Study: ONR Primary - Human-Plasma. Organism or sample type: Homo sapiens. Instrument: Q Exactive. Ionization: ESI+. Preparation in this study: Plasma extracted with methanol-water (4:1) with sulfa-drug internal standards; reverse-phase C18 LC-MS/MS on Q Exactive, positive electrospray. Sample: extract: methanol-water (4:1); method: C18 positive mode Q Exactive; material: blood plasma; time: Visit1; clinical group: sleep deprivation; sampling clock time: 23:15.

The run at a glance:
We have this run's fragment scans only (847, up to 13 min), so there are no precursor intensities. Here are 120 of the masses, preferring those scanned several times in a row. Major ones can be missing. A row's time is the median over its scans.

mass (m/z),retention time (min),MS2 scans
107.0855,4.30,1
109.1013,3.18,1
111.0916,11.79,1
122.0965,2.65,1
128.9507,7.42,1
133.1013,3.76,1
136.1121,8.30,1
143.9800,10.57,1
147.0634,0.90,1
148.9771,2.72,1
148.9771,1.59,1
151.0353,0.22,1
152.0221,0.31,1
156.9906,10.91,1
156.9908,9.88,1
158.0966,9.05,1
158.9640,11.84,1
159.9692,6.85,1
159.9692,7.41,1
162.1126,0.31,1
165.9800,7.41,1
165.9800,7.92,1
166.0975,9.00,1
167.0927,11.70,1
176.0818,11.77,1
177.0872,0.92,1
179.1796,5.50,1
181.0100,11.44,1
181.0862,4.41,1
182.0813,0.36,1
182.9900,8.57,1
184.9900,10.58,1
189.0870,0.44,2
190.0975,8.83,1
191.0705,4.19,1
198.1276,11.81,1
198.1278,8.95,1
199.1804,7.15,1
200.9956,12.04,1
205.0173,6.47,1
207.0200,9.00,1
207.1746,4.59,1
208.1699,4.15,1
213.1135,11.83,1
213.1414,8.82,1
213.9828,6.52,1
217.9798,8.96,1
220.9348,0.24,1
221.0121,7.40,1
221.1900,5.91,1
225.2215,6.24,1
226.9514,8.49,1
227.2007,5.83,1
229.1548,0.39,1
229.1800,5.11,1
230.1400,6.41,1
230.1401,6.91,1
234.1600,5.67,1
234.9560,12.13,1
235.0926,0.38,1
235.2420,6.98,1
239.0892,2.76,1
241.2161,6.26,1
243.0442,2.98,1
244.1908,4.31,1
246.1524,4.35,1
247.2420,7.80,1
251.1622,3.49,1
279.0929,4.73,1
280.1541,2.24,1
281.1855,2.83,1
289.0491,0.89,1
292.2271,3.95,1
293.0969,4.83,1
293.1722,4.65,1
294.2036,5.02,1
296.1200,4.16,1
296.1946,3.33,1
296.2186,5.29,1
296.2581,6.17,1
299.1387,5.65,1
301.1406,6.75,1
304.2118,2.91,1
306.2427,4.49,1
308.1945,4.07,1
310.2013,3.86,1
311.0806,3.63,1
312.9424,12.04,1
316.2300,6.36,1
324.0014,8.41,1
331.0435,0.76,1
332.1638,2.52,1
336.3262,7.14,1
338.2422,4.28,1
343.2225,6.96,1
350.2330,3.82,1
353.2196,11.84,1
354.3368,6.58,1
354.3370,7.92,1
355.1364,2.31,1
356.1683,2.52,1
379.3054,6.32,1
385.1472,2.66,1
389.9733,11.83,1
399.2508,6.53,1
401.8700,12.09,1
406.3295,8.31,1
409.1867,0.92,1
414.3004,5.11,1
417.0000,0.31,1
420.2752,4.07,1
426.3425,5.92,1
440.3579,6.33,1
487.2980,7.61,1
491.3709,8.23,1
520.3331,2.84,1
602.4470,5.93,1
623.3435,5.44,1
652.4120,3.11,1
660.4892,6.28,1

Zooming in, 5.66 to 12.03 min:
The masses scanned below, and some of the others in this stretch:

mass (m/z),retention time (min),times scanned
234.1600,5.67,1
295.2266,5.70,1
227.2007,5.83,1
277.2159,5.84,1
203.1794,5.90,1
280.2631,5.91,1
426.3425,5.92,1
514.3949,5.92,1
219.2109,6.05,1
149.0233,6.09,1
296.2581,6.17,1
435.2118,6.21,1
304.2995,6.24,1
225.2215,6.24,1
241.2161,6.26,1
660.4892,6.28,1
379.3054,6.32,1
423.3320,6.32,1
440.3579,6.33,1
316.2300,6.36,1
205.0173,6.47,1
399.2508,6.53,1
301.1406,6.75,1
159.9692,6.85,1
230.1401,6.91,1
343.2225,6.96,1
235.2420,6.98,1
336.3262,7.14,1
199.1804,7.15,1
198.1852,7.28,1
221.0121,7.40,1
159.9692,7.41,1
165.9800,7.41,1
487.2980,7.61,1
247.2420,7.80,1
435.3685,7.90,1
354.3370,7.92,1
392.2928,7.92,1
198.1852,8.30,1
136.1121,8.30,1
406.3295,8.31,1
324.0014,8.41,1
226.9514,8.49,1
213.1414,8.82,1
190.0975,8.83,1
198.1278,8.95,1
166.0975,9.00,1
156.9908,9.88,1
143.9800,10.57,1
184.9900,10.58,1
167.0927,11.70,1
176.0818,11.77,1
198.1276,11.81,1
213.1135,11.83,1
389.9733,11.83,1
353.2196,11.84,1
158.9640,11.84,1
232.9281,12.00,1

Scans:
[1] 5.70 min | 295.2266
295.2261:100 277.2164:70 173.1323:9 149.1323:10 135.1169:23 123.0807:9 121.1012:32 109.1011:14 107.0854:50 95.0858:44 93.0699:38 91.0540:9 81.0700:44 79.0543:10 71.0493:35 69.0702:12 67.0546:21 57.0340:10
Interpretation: Composition C18H31O3+; not identified further.
Assigned peaks: m/z 57.0340 C3H5O+ | m/z 67.0546 C5H7+ | m/z 69.0702 C5H9+ | m/z 71.0493 C4H7O+ | m/z 79.0543 C6H7+ | m/z 81.0700 C6H9+ | m/z 91.0540 C7H7+ | m/z 93.0699 C7H9+ | m/z 95.0858 C7H11+ | m/z 107.0854 C8H11+ | m/z 109.1011 C8H13+ | m/z 121.1012 C9H13+ | m/z 123.0807 C8H11O+ | m/z 135.1169 C10H15+ | m/z 149.1323 C11H17+ | m/z 277.2164 C18H29O2+ (H2O lost) | m/z 295.2261 precursor

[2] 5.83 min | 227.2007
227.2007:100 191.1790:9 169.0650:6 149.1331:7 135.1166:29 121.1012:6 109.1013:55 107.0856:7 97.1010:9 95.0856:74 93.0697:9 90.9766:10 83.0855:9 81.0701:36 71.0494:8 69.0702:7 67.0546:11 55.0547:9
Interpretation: Ion C14H27O2+, likely [M+H]+ of C14H26O2; structure open.
Assigned peaks: m/z 55.0547 C4H7+ | m/z 67.0546 C5H7+ | m/z 69.0702 C5H9+ | m/z 71.0494 C4H7O+ | m/z 81.0701 C6H9+ | m/z 83.0855 C6H11+ | m/z 93.0697 C7H9+ | m/z 95.0856 C7H11+ | m/z 97.1010 C7H13+ | m/z 107.0856 C8H11+ | m/z 109.1013 C8H13+ | m/z 121.1012 C9H13+ | m/z 149.1331 C11H17+ | m/z 191.1790 C14H23+ (2 H2O lost) | m/z 227.2007 precursor
Possible structures for C14H26O2 [M+H]+ (probability): 6% oxacyclopentadecan-8-one, O=C1CCCCCCCOCCCCCC1 | 5% 14-hydroxytetradec-9-en-2-one, CC(=O)CCCCCCC=CCCCCO | 4% tetradeca-5,9-diene-1,14-diol, OCCCCC=CCCC=CCCCCO | 85% not listed

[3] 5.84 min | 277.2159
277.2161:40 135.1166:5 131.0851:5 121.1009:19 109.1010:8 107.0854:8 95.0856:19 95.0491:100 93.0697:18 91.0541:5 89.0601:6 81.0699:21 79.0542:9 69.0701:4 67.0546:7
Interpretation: Composition C18H29O2+; not identified further.
Assigned peaks: m/z 67.0546 C5H7+ | m/z 69.0701 C5H9+ | m/z 79.0542 C6H7+ | m/z 81.0699 C6H9+ | m/z 91.0541 C7H7+ | m/z 93.0697 C7H9+ | m/z 95.0491 C6H7O+ | m/z 95.0856 C7H11+ | m/z 107.0854 C8H11+ | m/z 109.1010 C8H13+ | m/z 121.1009 C9H13+ | m/z 131.0851 C10H11+ | m/z 135.1166 C10H15+ | m/z 277.2161 precursor

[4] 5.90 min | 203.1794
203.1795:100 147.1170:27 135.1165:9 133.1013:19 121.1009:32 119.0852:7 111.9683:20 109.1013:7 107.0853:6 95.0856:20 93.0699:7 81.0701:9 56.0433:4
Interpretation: Composition C15H23+; not identified further.
Assigned peaks: m/z 81.0701 C6H9+ | m/z 93.0699 C7H9+ | m/z 95.0856 C7H11+ | m/z 107.0853 C8H11+ (C7H12 lost) | m/z 109.1013 C8H13+ (C7H10 lost) | m/z 119.0852 C9H11+ (C6H12 lost) | m/z 121.1009 C9H13+ (C6H10 lost) | m/z 133.1013 C10H13+ (C5H10 lost) | m/z 135.1165 C10H15+ (C5H8 lost) | m/z 147.1170 C11H15+ (C4H8 lost) | m/z 203.1795 precursor

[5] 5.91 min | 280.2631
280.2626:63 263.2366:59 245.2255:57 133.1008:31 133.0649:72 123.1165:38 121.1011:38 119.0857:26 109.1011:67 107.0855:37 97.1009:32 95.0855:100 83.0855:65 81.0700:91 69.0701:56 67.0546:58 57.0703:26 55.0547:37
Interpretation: Composition C18H34NO+; not identified further.
Assigned peaks: m/z 55.0547 C4H7+ | m/z 57.0703 C4H9+ | m/z 67.0546 C5H7+ | m/z 69.0701 C5H9+ | m/z 81.0700 C6H9+ | m/z 83.0855 C6H11+ | m/z 95.0855 C7H11+ | m/z 97.1009 C7H13+ | m/z 107.0855 C8H11+ | m/z 109.1011 C8H13+ | m/z 119.0857 C9H11+ | m/z 121.1011 C9H13+ | m/z 123.1165 C9H15+ | m/z 133.1008 C10H13+ | m/z 245.2255 C18H29+ (H2O + NH3 lost) | m/z 263.2366 C18H31O+ (NH3 lost) | m/z 280.2626 precursor

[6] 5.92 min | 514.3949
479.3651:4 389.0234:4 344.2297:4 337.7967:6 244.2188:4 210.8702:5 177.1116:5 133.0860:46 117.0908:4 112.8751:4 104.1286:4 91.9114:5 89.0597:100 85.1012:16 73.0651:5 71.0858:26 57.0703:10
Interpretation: Ion C25H56NO9+, likely [M+NH4]+ of C25H52O9; structure open.
Assigned peaks: m/z 57.0703 C4H9+ | m/z 71.0858 C5H11+ | m/z 73.0651 C4H9O+ | m/z 85.1012 C6H13+ | m/z 89.0597 C4H9O2+ | m/z 117.0908 C6H13O2+ | m/z 133.0860 C6H13O3+ | m/z 177.1116 C8H17O4+
Possible structures for C25H52O9 [M+NH4]+ (probability): 46% CCCCCCCCCOCCOCCOCCOCCOCCOCCOCCOCCO | 3% CC(C)CCCCCCOCCOCCOCCOCCOCCOCCOCCOCCO (in silico) | 51% not listed

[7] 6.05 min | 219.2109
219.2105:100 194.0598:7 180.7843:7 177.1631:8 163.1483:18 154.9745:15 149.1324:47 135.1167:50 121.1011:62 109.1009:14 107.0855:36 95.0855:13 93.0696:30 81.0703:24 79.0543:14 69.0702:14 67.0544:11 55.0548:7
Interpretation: Composition C16H27+; not identified further.
Assigned peaks: m/z 55.0548 C4H7+ | m/z 67.0544 C5H7+ | m/z 69.0702 C5H9+ | m/z 79.0543 C6H7+ | m/z 81.0703 C6H9+ | m/z 93.0696 C7H9+ | m/z 95.0855 C7H11+ | m/z 107.0855 C8H11+ | m/z 109.1009 C8H13+ | m/z 121.1011 C9H13+ (C7H14 lost) | m/z 135.1167 C10H15+ (C6H12 lost) | m/z 149.1324 C11H17+ (C5H10 lost) | m/z 163.1483 C12H19+ (C4H8 lost) | m/z 177.1631 C13H21+ (C3H6 lost) | m/z 219.2105 precursor

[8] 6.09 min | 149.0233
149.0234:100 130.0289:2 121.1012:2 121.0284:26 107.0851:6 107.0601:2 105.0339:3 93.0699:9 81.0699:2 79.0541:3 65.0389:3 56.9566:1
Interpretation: Composition C8H5O3+; not identified further.
Assigned peaks: m/z 65.0389 C5H5+ (C3O3 lost) | m/z 105.0339 C7H5O+ (CO2 lost) | m/z 121.0284 C7H5O2+ (CO lost) | m/z 149.0234 precursor

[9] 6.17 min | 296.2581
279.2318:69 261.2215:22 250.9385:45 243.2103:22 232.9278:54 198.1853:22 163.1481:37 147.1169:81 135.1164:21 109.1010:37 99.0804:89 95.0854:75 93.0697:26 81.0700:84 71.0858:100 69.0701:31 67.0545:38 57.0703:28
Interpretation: Composition C18H34NO2+; not identified further.
Assigned peaks: m/z 57.0703 C4H9+ | m/z 67.0545 C5H7+ | m/z 69.0701 C5H9+ | m/z 71.0858 C5H11+ | m/z 81.0700 C6H9+ | m/z 93.0697 C7H9+ | m/z 95.0854 C7H11+ | m/z 99.0804 C6H11O+ | m/z 109.1010 C8H13+ | m/z 135.1164 C10H15+ | m/z 147.1169 C11H15+ | m/z 163.1481 C12H19+ | m/z 198.1853 C12H24NO+ (C6H10O lost) | m/z 243.2103 C18H27+ (2 H2O + NH3 lost) | m/z 261.2215 C18H29O+ (H2O + NH3 lost) | m/z 279.2318 C18H31O2+ (NH3 lost)

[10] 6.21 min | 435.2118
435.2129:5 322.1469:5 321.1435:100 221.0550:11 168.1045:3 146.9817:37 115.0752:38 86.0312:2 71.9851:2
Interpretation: Ion C18H37NaO8P+, likely [M+Na]+ of C18H37O8P; structure open. Class: Organic phosphoric acids and derivatives.
Assigned peaks: m/z 115.0752 C6H11O2+ | m/z 146.9817 C2H5NaO4P+ | m/z 221.0550 C6H15NaO5P+ | m/z 321.1435 C12H27NaO6P+ | m/z 435.2129 precursor
Possible structures for C18H37O8P [M+Na]+ (probability): 11% bis(2-butoxyethyl) 2-(4-oxobutoxy)ethyl phosphate, CCCCOCCOP(=O)(OCCOCCCC)OCCOCCCC=O | 8% CCCCOCCOP(=O)(OCCOCCCC)OCCOC(=O)CCC (in silico) | 3% CCCCOCCOP(=O)(OCCOCCCC)OCCOC(=O)C(C)C (in silico) | 78% not listed

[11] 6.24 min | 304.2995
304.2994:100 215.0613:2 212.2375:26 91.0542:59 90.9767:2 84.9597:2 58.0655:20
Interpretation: [M]+ of C21H38N: Benzododecinium, CCCCCCCCCCCC[N+](C)(C)Cc1ccccc1, or an isomer much like it.
Assigned peaks: m/z 58.0655 C3H8N+ | m/z 91.0542 C7H7+ | m/z 212.2375 C14H30N+ (C7H8 lost) | m/z 304.2994 precursor

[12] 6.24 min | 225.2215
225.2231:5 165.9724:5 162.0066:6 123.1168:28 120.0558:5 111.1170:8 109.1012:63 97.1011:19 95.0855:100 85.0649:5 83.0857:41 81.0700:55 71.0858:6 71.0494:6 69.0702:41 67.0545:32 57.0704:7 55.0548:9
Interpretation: Composition C15H29O+; not identified further.
Assigned peaks: m/z 55.0548 C4H7+ | m/z 57.0704 C4H9+ | m/z 67.0545 C5H7+ | m/z 69.0702 C5H9+ | m/z 71.0494 C4H7O+ | m/z 71.0858 C5H11+ | m/z 81.0700 C6H9+ | m/z 83.0857 C6H11+ | m/z 85.0649 C5H9O+ | m/z 95.0855 C7H11+ | m/z 97.1011 C7H13+ | m/z 109.1012 C8H13+ | m/z 111.1170 C8H15+ | m/z 123.1168 C9H15+ | m/z 225.2231 precursor

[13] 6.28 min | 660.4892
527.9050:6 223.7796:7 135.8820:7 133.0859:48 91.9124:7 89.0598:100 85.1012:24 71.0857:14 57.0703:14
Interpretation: Tentatively CCCCCCCCCCOCCOCCOCCOCCOCCOCCOCCOCCOCCOCCOCCO or a related isomer (C32H66O12, [M+NH4]+).
Assigned peaks: m/z 57.0703 C4H9+ | m/z 71.0857 C5H11+ | m/z 85.1012 C6H13+ | m/z 89.0598 C4H9O2+ | m/z 133.0859 C6H13O3+

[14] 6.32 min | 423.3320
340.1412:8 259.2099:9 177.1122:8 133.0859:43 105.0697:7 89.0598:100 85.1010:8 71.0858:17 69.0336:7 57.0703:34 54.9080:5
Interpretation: Tentatively CCCCCCCCCCOCCOCCOCCOCCOCCOCCO or a related isomer (C22H46O7, [M+H]+). Class: Organooxygen compounds.
Assigned peaks: m/z 57.0703 C4H9+ | m/z 69.0336 C4H5O+ | m/z 71.0858 C5H11+ | m/z 85.1010 C6H13+ | m/z 89.0598 C4H9O2+ | m/z 105.0697 C8H9+ | m/z 133.0859 C6H13O3+ | m/z 177.1122 C8H17O4+

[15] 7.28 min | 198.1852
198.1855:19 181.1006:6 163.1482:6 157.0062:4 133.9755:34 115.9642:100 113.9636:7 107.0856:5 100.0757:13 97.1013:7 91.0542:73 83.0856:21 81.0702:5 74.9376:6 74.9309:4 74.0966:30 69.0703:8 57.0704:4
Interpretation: Best ion formula, uncertain: C12H24NO+. This spectrum alone may not be enough to confirm it.
Assigned peaks: m/z 57.0704 C4H9+ | m/z 69.0703 C5H9+ | m/z 74.0966 C4H12N+ | m/z 81.0702 C6H9+ | m/z 83.0856 C6H11+ | m/z 91.0542 C7H7+ | m/z 97.1013 C7H13+ | m/z 100.0757 C5H10NO+ (C7H14 lost) | m/z 107.0856 C8H11+ | m/z 163.1482 C12H19+ (H2O + NH3 lost) | m/z 198.1855 precursor
Possible structures for C12H23NO [M+H]+ (probability): 29% Azacyclotridecan-2-one, O=C1CCCCCCCCCCCN1 | 3% 2-cyclohexyl-N,N-diethylacetamide, CCN(CC)C(=O)CC1CCCCC1 | 68% not listed

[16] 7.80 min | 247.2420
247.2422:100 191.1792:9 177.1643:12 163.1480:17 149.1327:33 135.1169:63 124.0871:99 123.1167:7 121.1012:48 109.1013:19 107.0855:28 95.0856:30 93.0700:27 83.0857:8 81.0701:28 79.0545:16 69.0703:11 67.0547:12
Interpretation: Composition C18H31+; not identified further.
Assigned peaks: m/z 67.0547 C5H7+ | m/z 69.0703 C5H9+ | m/z 79.0545 C6H7+ | m/z 81.0701 C6H9+ | m/z 83.0857 C6H11+ | m/z 93.0700 C7H9+ | m/z 95.0856 C7H11+ | m/z 107.0855 C8H11+ | m/z 109.1013 C8H13+ | m/z 121.1012 C9H13+ | m/z 123.1167 C9H15+ | m/z 135.1169 C10H15+ | m/z 149.1327 C11H17+ (C7H14 lost) | m/z 163.1480 C12H19+ (C6H12 lost) | m/z 177.1643 C13H21+ (C5H10 lost) | m/z 191.1792 C14H23+ (C4H8 lost) | m/z 247.2422 precursor

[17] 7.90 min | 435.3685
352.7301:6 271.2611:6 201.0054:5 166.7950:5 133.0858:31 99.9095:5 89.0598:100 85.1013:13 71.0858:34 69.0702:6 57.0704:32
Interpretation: Tentatively CCCCCCCCCCCCCCOCCOCCOCCOCCOCCO or a related isomer (C24H50O6, [M+H]+).
Assigned peaks: m/z 57.0704 C4H9+ | m/z 69.0702 C5H9+ | m/z 71.0858 C5H11+ | m/z 85.1013 C6H13+

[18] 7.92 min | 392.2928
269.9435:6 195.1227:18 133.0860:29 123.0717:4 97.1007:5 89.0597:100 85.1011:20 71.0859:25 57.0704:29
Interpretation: Best ion formula, uncertain: C22H43KNO2+. This ion alone may not settle the call.
Assigned peaks: m/z 57.0704 C4H9+ | m/z 71.0859 C5H11+ | m/z 85.1011 C6H13+ | m/z 97.1007 C7H13+

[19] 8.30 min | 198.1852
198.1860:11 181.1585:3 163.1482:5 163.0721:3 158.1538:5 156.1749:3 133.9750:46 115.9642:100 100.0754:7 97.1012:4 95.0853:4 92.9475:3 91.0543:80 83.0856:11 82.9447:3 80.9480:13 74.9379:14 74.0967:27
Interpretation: Composition C12H24NO+; not identified further. Some main peaks are unassigned, so the spectrum may be mixed.

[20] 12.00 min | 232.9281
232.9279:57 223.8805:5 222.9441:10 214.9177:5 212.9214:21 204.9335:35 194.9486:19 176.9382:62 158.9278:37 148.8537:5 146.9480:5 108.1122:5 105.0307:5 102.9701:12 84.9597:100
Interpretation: Reads as inorganic or metal-containing ion.

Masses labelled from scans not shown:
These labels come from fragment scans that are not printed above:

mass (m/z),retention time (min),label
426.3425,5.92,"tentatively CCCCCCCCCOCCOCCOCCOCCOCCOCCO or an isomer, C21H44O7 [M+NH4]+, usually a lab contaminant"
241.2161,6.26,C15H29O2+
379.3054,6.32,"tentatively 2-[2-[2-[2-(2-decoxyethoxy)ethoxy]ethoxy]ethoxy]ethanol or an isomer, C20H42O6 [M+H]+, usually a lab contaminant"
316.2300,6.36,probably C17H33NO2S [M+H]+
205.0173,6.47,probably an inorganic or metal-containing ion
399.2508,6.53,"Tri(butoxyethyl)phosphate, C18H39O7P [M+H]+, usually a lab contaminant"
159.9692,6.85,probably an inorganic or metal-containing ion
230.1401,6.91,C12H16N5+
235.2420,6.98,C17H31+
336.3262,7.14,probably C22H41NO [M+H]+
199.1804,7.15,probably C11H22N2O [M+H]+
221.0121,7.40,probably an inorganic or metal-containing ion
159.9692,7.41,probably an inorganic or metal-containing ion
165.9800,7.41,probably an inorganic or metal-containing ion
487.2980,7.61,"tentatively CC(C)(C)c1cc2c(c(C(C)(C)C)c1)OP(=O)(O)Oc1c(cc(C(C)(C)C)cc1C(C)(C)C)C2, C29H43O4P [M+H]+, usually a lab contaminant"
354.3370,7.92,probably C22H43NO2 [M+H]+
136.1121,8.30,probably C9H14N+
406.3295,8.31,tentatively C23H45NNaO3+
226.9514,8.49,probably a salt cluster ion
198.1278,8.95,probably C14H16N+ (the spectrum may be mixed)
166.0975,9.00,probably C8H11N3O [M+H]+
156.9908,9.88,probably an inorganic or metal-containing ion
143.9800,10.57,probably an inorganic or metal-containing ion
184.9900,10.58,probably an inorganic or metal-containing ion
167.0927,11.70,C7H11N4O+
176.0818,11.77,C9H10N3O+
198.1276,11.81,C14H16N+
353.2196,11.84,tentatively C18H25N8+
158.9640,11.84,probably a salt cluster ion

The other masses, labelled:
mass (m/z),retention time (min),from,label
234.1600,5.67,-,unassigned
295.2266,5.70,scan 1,C18H31O3+
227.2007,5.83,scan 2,probably C14H26O2 [M+H]+
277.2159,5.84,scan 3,C18H29O2+
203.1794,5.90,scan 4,C15H23+
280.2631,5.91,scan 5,C18H34NO+
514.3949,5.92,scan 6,"probably C25H52O9 [M+NH4]+, in a PEG-type series, so probably a contaminant"
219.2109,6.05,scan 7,C16H27+
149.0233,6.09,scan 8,C8H5O3+
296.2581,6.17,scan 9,C18H34NO2+
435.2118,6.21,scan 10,probably C18H37O8P [M+Na]+
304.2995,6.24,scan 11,"Benzododecinium or an isomer, C21H38N [M]+, usually a lab contaminant"
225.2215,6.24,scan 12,C15H29O+
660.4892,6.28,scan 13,"tentatively CCCCCCCCCCOCCOCCOCCOCCOCCOCCOCCOCCOCCOCCOCCO or an isomer, C32H66O12 [M+NH4]+, usually a lab contaminant"
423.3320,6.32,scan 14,"tentatively CCCCCCCCCCOCCOCCOCCOCCOCCOCCO or an isomer, C22H46O7 [M+H]+, usually a lab contaminant"
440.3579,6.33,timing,"probably [M+NH4]+ of the molecule that gives 423.3320 (tentatively CCCCCCCCCCOCCOCCOCCOCCOCCOCCO or an isomer), usually a lab contaminant"
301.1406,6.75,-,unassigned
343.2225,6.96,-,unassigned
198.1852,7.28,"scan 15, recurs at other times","tentatively C12H24NO+ (perhaps background, or a peak's tail)"
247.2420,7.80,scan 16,C18H31+
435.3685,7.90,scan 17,"tentatively CCCCCCCCCCCCCCOCCOCCOCCOCCOCCO or an isomer, C24H50O6 [M+H]+, usually a lab contaminant"
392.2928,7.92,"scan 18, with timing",probably [M+K]+ of the molecule that gives 354.3370 (C22H43NO2)
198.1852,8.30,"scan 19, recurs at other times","probably C12H24NO+ (the spectrum may be mixed) (perhaps background, or a peak's tail)"
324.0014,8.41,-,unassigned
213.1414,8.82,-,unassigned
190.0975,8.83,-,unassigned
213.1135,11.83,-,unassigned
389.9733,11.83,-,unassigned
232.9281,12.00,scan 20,probably an inorganic or metal-containing ion

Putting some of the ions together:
- At 6.32 min, 2 masses probably come from one molecule, tentatively CCCCCCCCCCOCCOCCOCCOCCOCCOCCO or an isomer (C22H46O7), usually a lab contaminant: 423.3320 [M+H]+ and 440.3579 [M+NH4]+.
- At 7.92 min, 2 masses probably come from one molecule, C22H43NO2: 354.3370 [M+H]+ and 392.2928 [M+K]+.